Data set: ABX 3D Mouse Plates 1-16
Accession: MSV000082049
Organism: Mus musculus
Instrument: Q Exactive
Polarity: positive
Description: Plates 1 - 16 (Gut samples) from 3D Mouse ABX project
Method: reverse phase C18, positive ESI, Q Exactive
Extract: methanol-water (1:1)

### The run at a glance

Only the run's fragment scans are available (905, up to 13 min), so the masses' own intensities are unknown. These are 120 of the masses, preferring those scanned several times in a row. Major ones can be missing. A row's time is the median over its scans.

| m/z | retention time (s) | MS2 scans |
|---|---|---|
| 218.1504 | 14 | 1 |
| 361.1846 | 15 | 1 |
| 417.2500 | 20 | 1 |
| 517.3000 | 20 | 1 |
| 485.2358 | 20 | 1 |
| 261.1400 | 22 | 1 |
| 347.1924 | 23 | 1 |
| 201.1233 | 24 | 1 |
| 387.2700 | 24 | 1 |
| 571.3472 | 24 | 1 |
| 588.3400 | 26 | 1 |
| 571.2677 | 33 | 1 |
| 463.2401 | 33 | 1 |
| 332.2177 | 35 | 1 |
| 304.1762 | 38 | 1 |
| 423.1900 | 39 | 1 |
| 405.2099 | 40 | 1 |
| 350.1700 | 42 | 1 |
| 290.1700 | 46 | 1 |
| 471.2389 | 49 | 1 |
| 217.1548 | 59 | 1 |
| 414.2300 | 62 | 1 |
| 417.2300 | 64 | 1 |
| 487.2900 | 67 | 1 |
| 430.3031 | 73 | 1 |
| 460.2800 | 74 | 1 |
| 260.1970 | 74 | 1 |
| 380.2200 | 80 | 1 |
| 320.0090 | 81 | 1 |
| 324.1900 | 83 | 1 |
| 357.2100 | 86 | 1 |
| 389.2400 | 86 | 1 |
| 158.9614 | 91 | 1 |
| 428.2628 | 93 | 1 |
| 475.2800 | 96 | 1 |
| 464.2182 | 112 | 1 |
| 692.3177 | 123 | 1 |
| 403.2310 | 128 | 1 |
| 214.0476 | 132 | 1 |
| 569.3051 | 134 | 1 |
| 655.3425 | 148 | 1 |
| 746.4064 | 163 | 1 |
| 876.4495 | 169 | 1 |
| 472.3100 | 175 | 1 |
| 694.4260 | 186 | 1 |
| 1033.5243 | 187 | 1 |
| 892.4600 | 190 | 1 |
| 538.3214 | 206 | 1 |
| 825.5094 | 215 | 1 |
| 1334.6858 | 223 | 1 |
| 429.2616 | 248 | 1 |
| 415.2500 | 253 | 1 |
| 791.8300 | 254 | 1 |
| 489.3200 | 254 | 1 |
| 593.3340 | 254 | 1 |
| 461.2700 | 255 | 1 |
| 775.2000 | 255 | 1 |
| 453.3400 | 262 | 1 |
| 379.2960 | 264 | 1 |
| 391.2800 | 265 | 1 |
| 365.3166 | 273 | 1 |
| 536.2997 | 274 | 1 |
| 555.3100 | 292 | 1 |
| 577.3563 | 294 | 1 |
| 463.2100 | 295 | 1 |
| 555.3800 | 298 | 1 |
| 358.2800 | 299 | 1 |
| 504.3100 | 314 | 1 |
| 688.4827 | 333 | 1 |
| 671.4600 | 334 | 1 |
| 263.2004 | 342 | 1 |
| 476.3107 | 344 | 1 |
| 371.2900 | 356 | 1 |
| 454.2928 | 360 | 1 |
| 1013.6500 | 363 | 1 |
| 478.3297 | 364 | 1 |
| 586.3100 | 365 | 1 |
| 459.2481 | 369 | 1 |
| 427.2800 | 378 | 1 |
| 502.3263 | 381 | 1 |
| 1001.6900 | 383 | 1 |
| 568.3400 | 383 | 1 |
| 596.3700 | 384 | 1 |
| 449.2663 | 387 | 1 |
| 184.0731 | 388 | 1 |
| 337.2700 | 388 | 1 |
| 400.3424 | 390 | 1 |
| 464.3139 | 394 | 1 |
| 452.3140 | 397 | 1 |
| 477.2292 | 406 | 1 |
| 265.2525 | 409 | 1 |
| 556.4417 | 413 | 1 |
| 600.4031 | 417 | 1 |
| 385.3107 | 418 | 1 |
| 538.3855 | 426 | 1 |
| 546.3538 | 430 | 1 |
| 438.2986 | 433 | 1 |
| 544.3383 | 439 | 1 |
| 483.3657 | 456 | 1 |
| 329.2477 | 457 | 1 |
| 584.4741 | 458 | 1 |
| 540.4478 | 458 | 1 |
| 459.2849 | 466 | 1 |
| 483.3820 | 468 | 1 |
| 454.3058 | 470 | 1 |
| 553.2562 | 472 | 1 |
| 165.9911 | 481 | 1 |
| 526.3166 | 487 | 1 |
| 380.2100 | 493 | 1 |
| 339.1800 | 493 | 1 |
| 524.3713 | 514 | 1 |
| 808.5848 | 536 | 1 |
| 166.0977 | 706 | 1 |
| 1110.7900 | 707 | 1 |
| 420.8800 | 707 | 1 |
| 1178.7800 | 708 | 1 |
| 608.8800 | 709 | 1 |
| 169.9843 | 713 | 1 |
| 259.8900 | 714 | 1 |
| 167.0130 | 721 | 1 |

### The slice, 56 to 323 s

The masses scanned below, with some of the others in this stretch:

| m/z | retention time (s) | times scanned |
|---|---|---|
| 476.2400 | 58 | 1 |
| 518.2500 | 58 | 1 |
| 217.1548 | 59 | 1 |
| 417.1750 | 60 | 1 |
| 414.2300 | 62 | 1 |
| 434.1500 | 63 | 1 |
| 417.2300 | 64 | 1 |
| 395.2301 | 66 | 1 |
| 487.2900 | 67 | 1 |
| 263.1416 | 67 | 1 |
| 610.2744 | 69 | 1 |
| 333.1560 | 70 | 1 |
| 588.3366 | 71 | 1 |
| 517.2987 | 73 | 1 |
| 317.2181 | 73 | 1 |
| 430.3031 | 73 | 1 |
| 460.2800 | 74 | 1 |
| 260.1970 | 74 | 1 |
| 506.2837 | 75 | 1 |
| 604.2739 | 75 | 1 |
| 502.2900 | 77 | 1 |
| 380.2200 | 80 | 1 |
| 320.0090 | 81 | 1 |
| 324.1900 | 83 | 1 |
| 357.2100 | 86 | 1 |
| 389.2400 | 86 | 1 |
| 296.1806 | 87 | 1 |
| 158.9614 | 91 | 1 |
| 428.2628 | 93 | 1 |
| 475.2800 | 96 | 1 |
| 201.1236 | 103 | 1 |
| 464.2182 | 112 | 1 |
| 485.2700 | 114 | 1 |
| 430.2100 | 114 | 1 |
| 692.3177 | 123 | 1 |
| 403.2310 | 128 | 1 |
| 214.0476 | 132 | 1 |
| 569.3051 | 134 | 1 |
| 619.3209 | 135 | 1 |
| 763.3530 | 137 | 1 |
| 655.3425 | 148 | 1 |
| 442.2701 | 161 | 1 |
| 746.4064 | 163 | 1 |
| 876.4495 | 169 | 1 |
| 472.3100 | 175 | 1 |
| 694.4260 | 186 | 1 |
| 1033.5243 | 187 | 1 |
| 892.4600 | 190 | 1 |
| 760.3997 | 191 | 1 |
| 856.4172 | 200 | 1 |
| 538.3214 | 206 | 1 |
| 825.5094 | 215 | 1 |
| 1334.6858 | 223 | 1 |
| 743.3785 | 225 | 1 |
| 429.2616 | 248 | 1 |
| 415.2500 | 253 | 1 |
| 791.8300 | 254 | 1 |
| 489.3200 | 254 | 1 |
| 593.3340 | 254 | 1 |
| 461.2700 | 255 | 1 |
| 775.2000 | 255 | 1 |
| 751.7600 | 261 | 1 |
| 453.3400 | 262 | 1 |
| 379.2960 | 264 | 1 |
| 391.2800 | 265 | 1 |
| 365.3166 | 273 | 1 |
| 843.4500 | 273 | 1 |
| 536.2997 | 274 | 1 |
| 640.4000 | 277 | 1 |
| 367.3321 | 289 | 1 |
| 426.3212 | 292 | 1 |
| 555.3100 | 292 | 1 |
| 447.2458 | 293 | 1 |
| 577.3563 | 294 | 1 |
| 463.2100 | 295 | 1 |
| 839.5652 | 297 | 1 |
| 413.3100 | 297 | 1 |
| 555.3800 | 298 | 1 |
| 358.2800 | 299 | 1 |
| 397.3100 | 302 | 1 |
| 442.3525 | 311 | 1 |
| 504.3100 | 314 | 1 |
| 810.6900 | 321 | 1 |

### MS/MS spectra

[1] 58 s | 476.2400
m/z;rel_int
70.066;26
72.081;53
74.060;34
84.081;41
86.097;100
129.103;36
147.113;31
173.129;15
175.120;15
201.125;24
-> Small ions: 173.129 C8H17N2O2+, 147.113 C6H15N2O2+, 129.103 C6H13N2O+, 86.097 C5H12N+, 84.081 C5H10N+, 74.060 C3H8NO+, 72.081 C4H10N+, 70.066 C4H8N+.

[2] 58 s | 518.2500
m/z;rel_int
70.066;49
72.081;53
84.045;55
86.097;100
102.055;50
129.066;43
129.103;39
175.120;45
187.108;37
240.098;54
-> Ranked ion formulas (unconfirmed): C26H36N3O8+, score 0.22. Small ions: 129.103 C6H13N2O+, 129.066 C5H9N2O2+, 102.055 C4H8NO2+, 86.097 C5H12N+, 84.045 C4H6NO+, 72.081 C4H10N+, 70.066 C4H8N+.

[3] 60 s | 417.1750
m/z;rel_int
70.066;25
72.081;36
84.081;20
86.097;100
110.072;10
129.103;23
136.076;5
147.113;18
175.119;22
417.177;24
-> C18H26N4NaO6+; most likely C18H26N4O6 as [M+Na]+. No structure assigned. Class: Polypeptides.
Fragment ions:
- 70.066 C4H8N+
- 72.081 C4H10N+
- 84.081 C5H10N+
- 86.097 C5H12N+
- 110.072 C5H8N3+
- 129.103 C6H13N2O+
- 136.076 C8H10NO+
- 147.113 C6H15N2O2+
- 175.119 C6H15N4O2+
- 417.177 precursor

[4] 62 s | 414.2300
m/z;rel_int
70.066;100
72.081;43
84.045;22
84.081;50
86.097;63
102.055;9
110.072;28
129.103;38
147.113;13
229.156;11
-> Small ions: 147.113 C6H15N2O2+, 129.103 C6H13N2O+, 102.055 C4H8NO2+, 86.097 C5H12N+, 84.081 C5H10N+, 84.045 C4H6NO+, 72.081 C4H10N+, 70.066 C4H8N+.

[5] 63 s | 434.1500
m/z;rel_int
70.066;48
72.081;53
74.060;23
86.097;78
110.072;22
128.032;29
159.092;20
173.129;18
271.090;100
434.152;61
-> Ranked ion formulas (unconfirmed): C19H24N5O5S+, score 0.18. Small ions: 173.129 C8H17N2O2+, 159.092 C10H11N2+, 110.072 C5H8N3+, 86.097 C5H12N+, 74.060 C3H8NO+, 72.081 C4H10N+, 70.066 C4H8N+.

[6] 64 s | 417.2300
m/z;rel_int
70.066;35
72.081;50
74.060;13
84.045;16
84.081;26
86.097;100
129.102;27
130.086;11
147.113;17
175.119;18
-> Small ions: 147.113 C6H15N2O2+, 129.102 C6H13N2O+, 86.097 C5H12N+, 84.081 C5H10N+, 84.045 C4H6NO+, 74.060 C3H8NO+, 72.081 C4H10N+, 70.066 C4H8N+.

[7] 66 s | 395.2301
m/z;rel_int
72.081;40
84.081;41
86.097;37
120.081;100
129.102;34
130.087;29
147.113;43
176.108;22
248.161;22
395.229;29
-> C19H31N4O5+; most likely C19H30N4O5 as [M+H]+. No structure assigned.
Fragment ions:
- 72.081 C4H10N+
- 84.081 C5H10N+
- 86.097 C5H12N+
- 120.081 C8H10N+
- 129.102 C6H13N2O+
- 130.087 C6H12NO2+
- 147.113 C6H15N2O2+
- 176.108 C11H14NO+
- 248.161 C10H22N3O4+ loss of C9H9NO
- 395.229 precursor
Structure candidates for C19H30N4O5 [M+H]+, most likely first:
- FTK, CC(O)C(NC(=O)C(N)Cc1ccccc1)C(=O)NC(CCCCN)C(=O)O (11%)
- threonylphenylalanyllysine, CC(O)C(N)C(=O)NC(Cc1ccccc1)C(=O)NC(CCCCN)C(=O)O (5%)
- other (84%)

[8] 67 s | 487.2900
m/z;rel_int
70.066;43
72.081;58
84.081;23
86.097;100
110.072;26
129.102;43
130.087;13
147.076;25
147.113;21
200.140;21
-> Ion formula probably C21H39N6O7+. This ion alone may not settle the call.
Fragment ions:
- 70.066 C4H8N+
- 72.081 C4H10N+
- 84.081 C5H10N+
- 86.097 C5H12N+
- 110.072 C5H8N3+
- 129.102 C6H13N2O+
- 130.087 C6H12NO2+
- 147.076 C5H11N2O3+
- 147.113 C6H15N2O2+
- 200.140 C9H18N3O2+

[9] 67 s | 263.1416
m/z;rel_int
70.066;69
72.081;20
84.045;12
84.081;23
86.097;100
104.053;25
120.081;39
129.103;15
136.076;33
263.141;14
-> C14H19N2O3+; most likely C14H18N2O3 as [M+H]+. No structure assigned.
Fragment ions:
- 70.066 C4H8N+ loss of C10H11NO3
- 72.081 C4H10N+ loss of C10H9NO3
- 84.045 C4H6NO+ loss of C10H13NO2
- 84.081 C5H10N+ loss of C9H9NO3
- 86.097 C5H12N+ loss of C9H7NO3
- 120.081 C8H10N+ loss of C6H9NO3
- 129.103 C6H13N2O+ loss of C8H6O2
- 136.076 C8H10NO+ loss of C6H9NO2
- 263.141 precursor

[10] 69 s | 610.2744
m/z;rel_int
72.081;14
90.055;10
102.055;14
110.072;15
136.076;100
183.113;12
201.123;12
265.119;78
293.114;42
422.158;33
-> C27H40N5O11+; most likely C27H39N5O11 as [M+H]+. No structure assigned.
Fragment ions:
- 72.081 C4H10N+
- 90.055 C3H8NO2+
- 102.055 C4H8NO2+
- 110.072 C5H8N3+
- 136.076 C8H10NO+
- 183.113 C9H15N2O2+
- 201.123 C9H17N2O3+
- 265.119 C13H17N2O4+
- 293.114 C14H17N2O5+

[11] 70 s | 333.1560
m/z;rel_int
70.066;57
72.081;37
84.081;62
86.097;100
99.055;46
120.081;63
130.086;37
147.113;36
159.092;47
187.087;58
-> Likely CC(N)C(=O)NC(Cc1c[nH]c2ccccc12)C(=O)NCC(=O)O or a close isomer (C16H20N4O4, [M+H]+).
Fragment ions:
- 70.066 C4H8N+
- 72.081 C4H10N+
- 84.081 C5H10N+
- 86.097 C5H12N+
- 99.055 C4H7N2O+
- 120.081 C8H10N+
- 130.086 C6H12NO2+
- 147.113 C6H15N2O2+ loss of C10H6N2O2
- 159.092 C10H11N2+ loss of C6H10N2O4
- 187.087 C11H11N2O+ loss of C5H10N2O3

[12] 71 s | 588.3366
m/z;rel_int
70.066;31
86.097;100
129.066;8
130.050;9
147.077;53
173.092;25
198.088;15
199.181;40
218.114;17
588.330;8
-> C25H46N7O9+; most likely C25H45N7O9 as [M+H]+. No structure assigned. A better scan would help confirm this.
Fragment ions:
- 70.066 C4H8N+
- 86.097 C5H12N+
- 129.066 C5H9N2O2+
- 130.050 C5H8NO3+
- 147.077 C5H11N2O3+
- 173.092 C7H13N2O3+
- 198.088 C8H12N3O3+
- 199.181 C11H23N2O+
- 588.330 precursor

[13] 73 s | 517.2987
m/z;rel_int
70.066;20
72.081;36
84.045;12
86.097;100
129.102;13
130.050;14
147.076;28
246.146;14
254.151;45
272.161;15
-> Ion formula probably C22H41N6O8+. Class: Carboxylic acids and derivatives.
Fragment ions:
- 70.066 C4H8N+
- 72.081 C4H10N+
- 84.045 C4H6NO+
- 86.097 C5H12N+
- 129.102 C6H13N2O+
- 130.050 C5H8NO3+
- 147.076 C5H11N2O3+
- 246.146 C10H20N3O4+
- 254.151 C12H20N3O3+
- 272.161 C12H22N3O4+

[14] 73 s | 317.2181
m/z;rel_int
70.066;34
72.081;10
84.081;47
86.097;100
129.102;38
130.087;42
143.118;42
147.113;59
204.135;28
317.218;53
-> C14H29N4O4+; most likely C14H28N4O4 as [M+H]+. No structure assigned. Class: Polypeptides.
Fragment ions:
- 70.066 C4H8N+
- 72.081 C4H10N+
- 84.081 C5H10N+
- 86.097 C5H12N+
- 129.102 C6H13N2O+ loss of C8H16N2O3
- 130.087 C6H12NO2+ loss of C8H17N3O2
- 143.118 C7H15N2O+ loss of C7H14N2O3
- 147.113 C6H15N2O2+ loss of C8H14N2O2
- 204.135 C8H18N3O3+ loss of C6H11NO
- 317.218 precursor
Structure candidates for C14H28N4O4 [M+H]+, most likely first:
- leucylglycyllysine, CC(C)CC(N)C(=O)NCC(=O)NC(CCCCN)C(=O)O (15%)
- isoleucylglycyllysine, CCC(C)C(N)C(=O)NCC(=O)NC(CCCCN)C(=O)O (6%)
- other (79%)

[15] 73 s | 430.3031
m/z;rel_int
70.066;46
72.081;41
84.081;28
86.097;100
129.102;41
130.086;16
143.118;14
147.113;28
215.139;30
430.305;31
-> [M+H]+ of C20H39N5O5; a weak lead is CCC(C)C(N)C(=O)NC(C(=O)NC(C)C(=O)NC(CCCCN)C(=O)O)C(C)C or something close to it. Class: Polypeptides.
Fragment ions:
- 70.066 C4H8N+
- 72.081 C4H10N+
- 84.081 C5H10N+
- 86.097 C5H12N+
- 129.102 C6H13N2O+
- 130.086 C6H12NO2+
- 143.118 C7H15N2O+
- 147.113 C6H15N2O2+
- 215.139 C10H19N2O3+
- 430.305 precursor

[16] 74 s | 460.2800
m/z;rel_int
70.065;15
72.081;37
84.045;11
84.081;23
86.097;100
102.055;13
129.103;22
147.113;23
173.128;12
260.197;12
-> Ion formula probably C21H44NNaO6P+. This spectrum alone may not be enough to confirm it.
Fragment ions:
- 70.065 C4H8N+
- 72.081 C4H10N+
- 84.045 C4H6NO+
- 84.081 C5H10N+
- 86.097 C5H12N+
- 102.055 C4H8NO2+

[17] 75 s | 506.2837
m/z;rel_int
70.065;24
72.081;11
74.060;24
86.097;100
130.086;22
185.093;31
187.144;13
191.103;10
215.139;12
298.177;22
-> Ion formula probably C21H40N5O9+.
Fragment ions:
- 70.065 C4H8N+
- 72.081 C4H10N+
- 74.060 C3H8NO+
- 86.097 C5H12N+
- 130.086 C6H12NO2+
- 185.093 C8H13N2O3+
- 187.144 C9H19N2O2+
- 191.103 C7H15N2O4+
- 215.139 C10H19N2O3+
- 298.177 C14H24N3O4+
Structure candidates for C21H39N5O9 [M+H]+, most likely first:
- CC(C)CC(NC(=O)C(NC(=O)C(N)C(C)O)C(C)O)C(=O)NC(C(=O)NC(C)C(=O)O)C(C)O (in silico) (11%)
- other (89%)

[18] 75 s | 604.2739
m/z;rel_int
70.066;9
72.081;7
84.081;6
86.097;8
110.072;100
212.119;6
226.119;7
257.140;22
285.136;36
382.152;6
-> Ion formula probably C27H38N7O9+.
Fragment ions:
- 70.066 C4H8N+
- 72.081 C4H10N+
- 84.081 C5H10N+
- 86.097 C5H12N+
- 110.072 C5H8N3+
- 212.119 C13H14N3+
- 226.119 C10H16N3O3+
- 257.140 C14H17N4O+
- 285.136 C15H17N4O2+

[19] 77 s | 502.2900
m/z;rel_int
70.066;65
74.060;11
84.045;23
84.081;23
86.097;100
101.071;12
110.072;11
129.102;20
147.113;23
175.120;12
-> Ion formula probably C22H40N5O8+. This ion alone may not settle the call.
Fragment ions:
- 70.066 C4H8N+
- 74.060 C3H8NO+
- 84.045 C4H6NO+
- 84.081 C5H10N+
- 86.097 C5H12N+
- 101.071 C4H9N2O+
- 110.072 C5H8N3+
- 129.102 C6H13N2O+
- 147.113 C6H15N2O2+
- 175.120 C6H15N4O2+

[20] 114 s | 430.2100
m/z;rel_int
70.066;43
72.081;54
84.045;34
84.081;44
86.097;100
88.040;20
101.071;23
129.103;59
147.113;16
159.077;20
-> Small ions: 147.113 C6H15N2O2+, 129.103 C6H13N2O+, 101.071 C4H9N2O+, 88.040 C3H6NO2+, 86.097 C5H12N+, 84.081 C5H10N+, 84.045 C4H6NO+, 72.081 C4H10N+, 70.066 C4H8N+.

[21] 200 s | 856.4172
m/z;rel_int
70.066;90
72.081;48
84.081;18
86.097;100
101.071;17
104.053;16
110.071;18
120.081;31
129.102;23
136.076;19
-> Ion formula probably C38H59N9NaO12+. This ion alone may not settle the call.
Fragment ions:
- 70.066 C4H8N+
- 72.081 C4H10N+
- 84.081 C5H10N+
- 86.097 C5H12N+
- 101.071 C4H9N2O+
- 110.071 C5H8N3+
- 120.081 C8H10N+
- 129.102 C6H13N2O+
- 136.076 C8H10NO+

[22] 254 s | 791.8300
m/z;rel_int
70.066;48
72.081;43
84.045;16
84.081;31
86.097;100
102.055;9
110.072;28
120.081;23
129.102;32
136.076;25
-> Small ions: 136.076 C8H10NO+, 129.102 C6H13N2O+, 120.081 C8H10N+, 110.072 C5H8N3+, 102.055 C4H8NO2+, 86.097 C5H12N+, 84.081 C5H10N+, 84.045 C4H6NO+, 72.081 C4H10N+, 70.066 C4H8N+.

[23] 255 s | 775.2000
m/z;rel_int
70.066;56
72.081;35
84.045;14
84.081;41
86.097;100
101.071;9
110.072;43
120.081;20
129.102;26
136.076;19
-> Small ions: 136.076 C8H10NO+, 129.102 C6H13N2O+, 120.081 C8H10N+, 110.072 C5H8N3+, 101.071 C4H9N2O+, 86.097 C5H12N+, 84.081 C5H10N+, 84.045 C4H6NO+, 72.081 C4H10N+, 70.066 C4H8N+.

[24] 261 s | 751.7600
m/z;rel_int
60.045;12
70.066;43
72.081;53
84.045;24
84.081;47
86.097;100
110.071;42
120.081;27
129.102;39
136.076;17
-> Small ions: 136.076 C8H10NO+, 129.102 C6H13N2O+, 120.081 C8H10N+, 110.071 C5H8N3+, 86.097 C5H12N+, 84.081 C5H10N+, 84.045 C4H6NO+, 72.081 C4H10N+, 70.066 C4H8N+, 60.045 C2H6NO+.

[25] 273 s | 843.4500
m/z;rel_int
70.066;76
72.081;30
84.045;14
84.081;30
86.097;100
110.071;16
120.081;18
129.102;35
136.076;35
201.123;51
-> Small ions: 136.076 C8H10NO+, 129.102 C6H13N2O+, 120.081 C8H10N+, 110.071 C5H8N3+, 86.097 C5H12N+, 84.081 C5H10N+, 84.045 C4H6NO+, 72.081 C4H10N+, 70.066 C4H8N+.

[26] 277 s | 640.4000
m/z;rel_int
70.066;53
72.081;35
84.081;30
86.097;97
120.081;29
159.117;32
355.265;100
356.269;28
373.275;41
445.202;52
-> Small ions: 159.117 C12H15+, 120.081 C8H10N+, 86.097 C5H12N+, 84.081 C5H10N+, 72.081 C4H10N+, 70.066 C4H8N+.

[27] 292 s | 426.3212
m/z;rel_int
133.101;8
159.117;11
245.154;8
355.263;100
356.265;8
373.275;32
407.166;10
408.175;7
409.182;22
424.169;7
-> [M+NH4]+ of C24H40O5. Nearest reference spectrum cholic acid, CC(CCC(=O)O)C1CCC2C3C(O)CC4CC(O)CCC4(C)C3CC(O)C12C; the fit is partial, so an isomer is as likely. Compound class: Steroids and steroid derivatives.
Fragment ions:
- 159.117 C12H15+
- 355.263 C24H35O2+
- 373.275 C24H37O3+ loss of 2 H2O + NH3

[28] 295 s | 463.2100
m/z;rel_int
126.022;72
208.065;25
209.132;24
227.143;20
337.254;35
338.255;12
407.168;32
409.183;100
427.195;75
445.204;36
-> Unassigned.

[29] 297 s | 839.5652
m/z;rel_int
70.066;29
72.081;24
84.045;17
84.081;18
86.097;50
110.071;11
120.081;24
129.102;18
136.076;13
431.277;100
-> Comes out with scan 27, and the two masses fit one molecule, C24H40O5, as [M+NH4]+ there and [2M+Na]+ here. Going by this scan only: Small ions: 136.076 C8H10NO+, 129.102 C6H13N2O+, 120.081 C8H10N+, 110.071 C5H8N3+, 86.097 C5H12N+, 84.081 C5H10N+, 84.045 C4H6NO+, 72.081 C4H10N+, 70.066 C4H8N+.

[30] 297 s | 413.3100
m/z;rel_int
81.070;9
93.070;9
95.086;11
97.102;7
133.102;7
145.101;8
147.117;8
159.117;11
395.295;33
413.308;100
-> Small ions: 159.117 C12H15+, 147.117 C11H15+, 145.101 C11H13+, 133.102 C10H13+, 97.102 C7H13+, 95.086 C7H11+, 93.070 C7H9+, 81.070 C6H9+.

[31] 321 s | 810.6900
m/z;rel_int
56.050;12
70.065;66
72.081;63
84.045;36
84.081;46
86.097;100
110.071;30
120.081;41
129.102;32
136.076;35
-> Small ions: 136.076 C8H10NO+, 120.081 C8H10N+, 110.071 C5H8N3+, 86.097 C5H12N+, 84.081 C5H10N+, 84.045 C4H6NO+, 72.081 C4H10N+, 70.065 C4H8N+, 56.050 C3H6N+.

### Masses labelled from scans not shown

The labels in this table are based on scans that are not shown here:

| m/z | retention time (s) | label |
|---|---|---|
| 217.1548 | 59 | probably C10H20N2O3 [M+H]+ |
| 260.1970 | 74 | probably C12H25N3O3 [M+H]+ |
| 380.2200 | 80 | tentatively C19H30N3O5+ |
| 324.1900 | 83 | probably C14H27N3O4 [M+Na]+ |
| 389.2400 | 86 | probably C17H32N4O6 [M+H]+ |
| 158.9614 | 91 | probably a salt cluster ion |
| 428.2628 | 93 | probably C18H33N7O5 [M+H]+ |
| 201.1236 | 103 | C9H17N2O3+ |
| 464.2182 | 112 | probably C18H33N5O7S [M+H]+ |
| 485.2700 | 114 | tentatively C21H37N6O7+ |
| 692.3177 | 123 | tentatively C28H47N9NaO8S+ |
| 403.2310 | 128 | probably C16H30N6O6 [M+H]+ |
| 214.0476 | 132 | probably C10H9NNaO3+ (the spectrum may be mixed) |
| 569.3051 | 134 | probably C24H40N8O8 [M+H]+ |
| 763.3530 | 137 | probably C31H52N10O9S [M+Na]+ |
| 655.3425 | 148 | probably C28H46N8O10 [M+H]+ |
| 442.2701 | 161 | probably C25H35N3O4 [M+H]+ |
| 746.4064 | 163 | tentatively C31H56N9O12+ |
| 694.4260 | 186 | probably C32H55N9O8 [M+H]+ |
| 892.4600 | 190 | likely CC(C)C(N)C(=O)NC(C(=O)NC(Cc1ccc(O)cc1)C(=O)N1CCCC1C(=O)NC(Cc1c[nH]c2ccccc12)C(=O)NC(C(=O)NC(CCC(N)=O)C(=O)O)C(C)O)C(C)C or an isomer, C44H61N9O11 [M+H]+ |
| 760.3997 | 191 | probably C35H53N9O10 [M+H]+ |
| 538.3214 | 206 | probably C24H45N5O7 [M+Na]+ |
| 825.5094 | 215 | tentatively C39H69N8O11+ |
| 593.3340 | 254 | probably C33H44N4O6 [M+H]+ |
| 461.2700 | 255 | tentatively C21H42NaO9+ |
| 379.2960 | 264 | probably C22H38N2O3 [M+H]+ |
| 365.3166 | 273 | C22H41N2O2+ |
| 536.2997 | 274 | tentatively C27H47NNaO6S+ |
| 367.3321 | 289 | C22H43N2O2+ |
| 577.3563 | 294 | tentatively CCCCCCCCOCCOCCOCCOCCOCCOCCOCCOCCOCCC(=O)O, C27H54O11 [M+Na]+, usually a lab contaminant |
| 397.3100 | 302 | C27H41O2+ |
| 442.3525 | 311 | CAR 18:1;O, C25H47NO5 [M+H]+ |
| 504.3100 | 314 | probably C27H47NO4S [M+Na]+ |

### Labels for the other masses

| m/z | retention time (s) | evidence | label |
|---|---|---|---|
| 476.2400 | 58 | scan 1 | not assigned |
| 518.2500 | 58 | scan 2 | not assigned |
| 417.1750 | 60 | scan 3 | probably C18H26N4O6 [M+Na]+ |
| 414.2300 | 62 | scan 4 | not assigned |
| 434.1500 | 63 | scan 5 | not assigned |
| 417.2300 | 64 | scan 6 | not assigned |
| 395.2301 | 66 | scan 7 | probably C19H30N4O5 [M+H]+ |
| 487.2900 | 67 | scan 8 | tentatively C21H39N6O7+ |
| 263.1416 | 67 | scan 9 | probably C14H18N2O3 [M+H]+ |
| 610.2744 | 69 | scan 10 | probably C27H39N5O11 [M+H]+ |
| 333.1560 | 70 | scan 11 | likely CC(N)C(=O)NC(Cc1c[nH]c2ccccc12)C(=O)NCC(=O)O or an isomer, C16H20N4O4 [M+H]+ |
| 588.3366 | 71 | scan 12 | probably C25H45N7O9 [M+H]+ |
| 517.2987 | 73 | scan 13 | tentatively C22H41N6O8+ |
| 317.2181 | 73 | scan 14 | probably C14H28N4O4 [M+H]+ |
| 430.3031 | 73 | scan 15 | tentatively CCC(C)C(N)C(=O)NC(C(=O)NC(C)C(=O)NC(CCCCN)C(=O)O)C(C)C or an isomer, C20H39N5O5 [M+H]+ |
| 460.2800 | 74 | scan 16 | tentatively C21H44NNaO6P+ |
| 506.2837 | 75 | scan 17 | tentatively C21H40N5O9+ |
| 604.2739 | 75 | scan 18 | tentatively C27H38N7O9+ |
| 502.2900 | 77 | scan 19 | tentatively C22H40N5O8+ |
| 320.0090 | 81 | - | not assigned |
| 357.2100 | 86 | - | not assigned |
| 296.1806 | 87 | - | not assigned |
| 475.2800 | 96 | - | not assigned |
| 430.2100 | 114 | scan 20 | not assigned |
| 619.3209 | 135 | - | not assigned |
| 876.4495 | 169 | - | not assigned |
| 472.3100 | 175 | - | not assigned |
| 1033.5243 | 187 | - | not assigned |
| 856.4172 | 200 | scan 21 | tentatively C38H59N9NaO12+ |
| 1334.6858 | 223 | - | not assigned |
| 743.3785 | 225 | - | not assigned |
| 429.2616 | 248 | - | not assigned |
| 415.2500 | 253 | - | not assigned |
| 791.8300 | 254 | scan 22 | not assigned |
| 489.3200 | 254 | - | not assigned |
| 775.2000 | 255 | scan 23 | not assigned |
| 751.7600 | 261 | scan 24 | not assigned |
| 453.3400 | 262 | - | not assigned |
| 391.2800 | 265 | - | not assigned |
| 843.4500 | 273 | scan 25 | not assigned |
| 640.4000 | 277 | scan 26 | not assigned |
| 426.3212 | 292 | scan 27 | tentatively cholic acid or an isomer, C24H40O5 [M+NH4]+ |
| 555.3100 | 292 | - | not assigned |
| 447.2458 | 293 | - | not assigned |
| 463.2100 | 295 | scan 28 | not assigned |
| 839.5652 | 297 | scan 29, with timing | probably [2M+Na]+ of the molecule that gives 426.3212 (tentatively cholic acid or an isomer) |
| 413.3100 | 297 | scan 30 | not assigned |
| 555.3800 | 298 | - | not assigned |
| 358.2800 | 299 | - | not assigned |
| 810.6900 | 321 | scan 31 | not assigned |

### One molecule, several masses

- At 292 s, 2 masses probably come from one molecule, tentatively cholic acid or an isomer (C24H40O5): 426.3212 [M+NH4]+ and 839.5652 [2M+Na]+.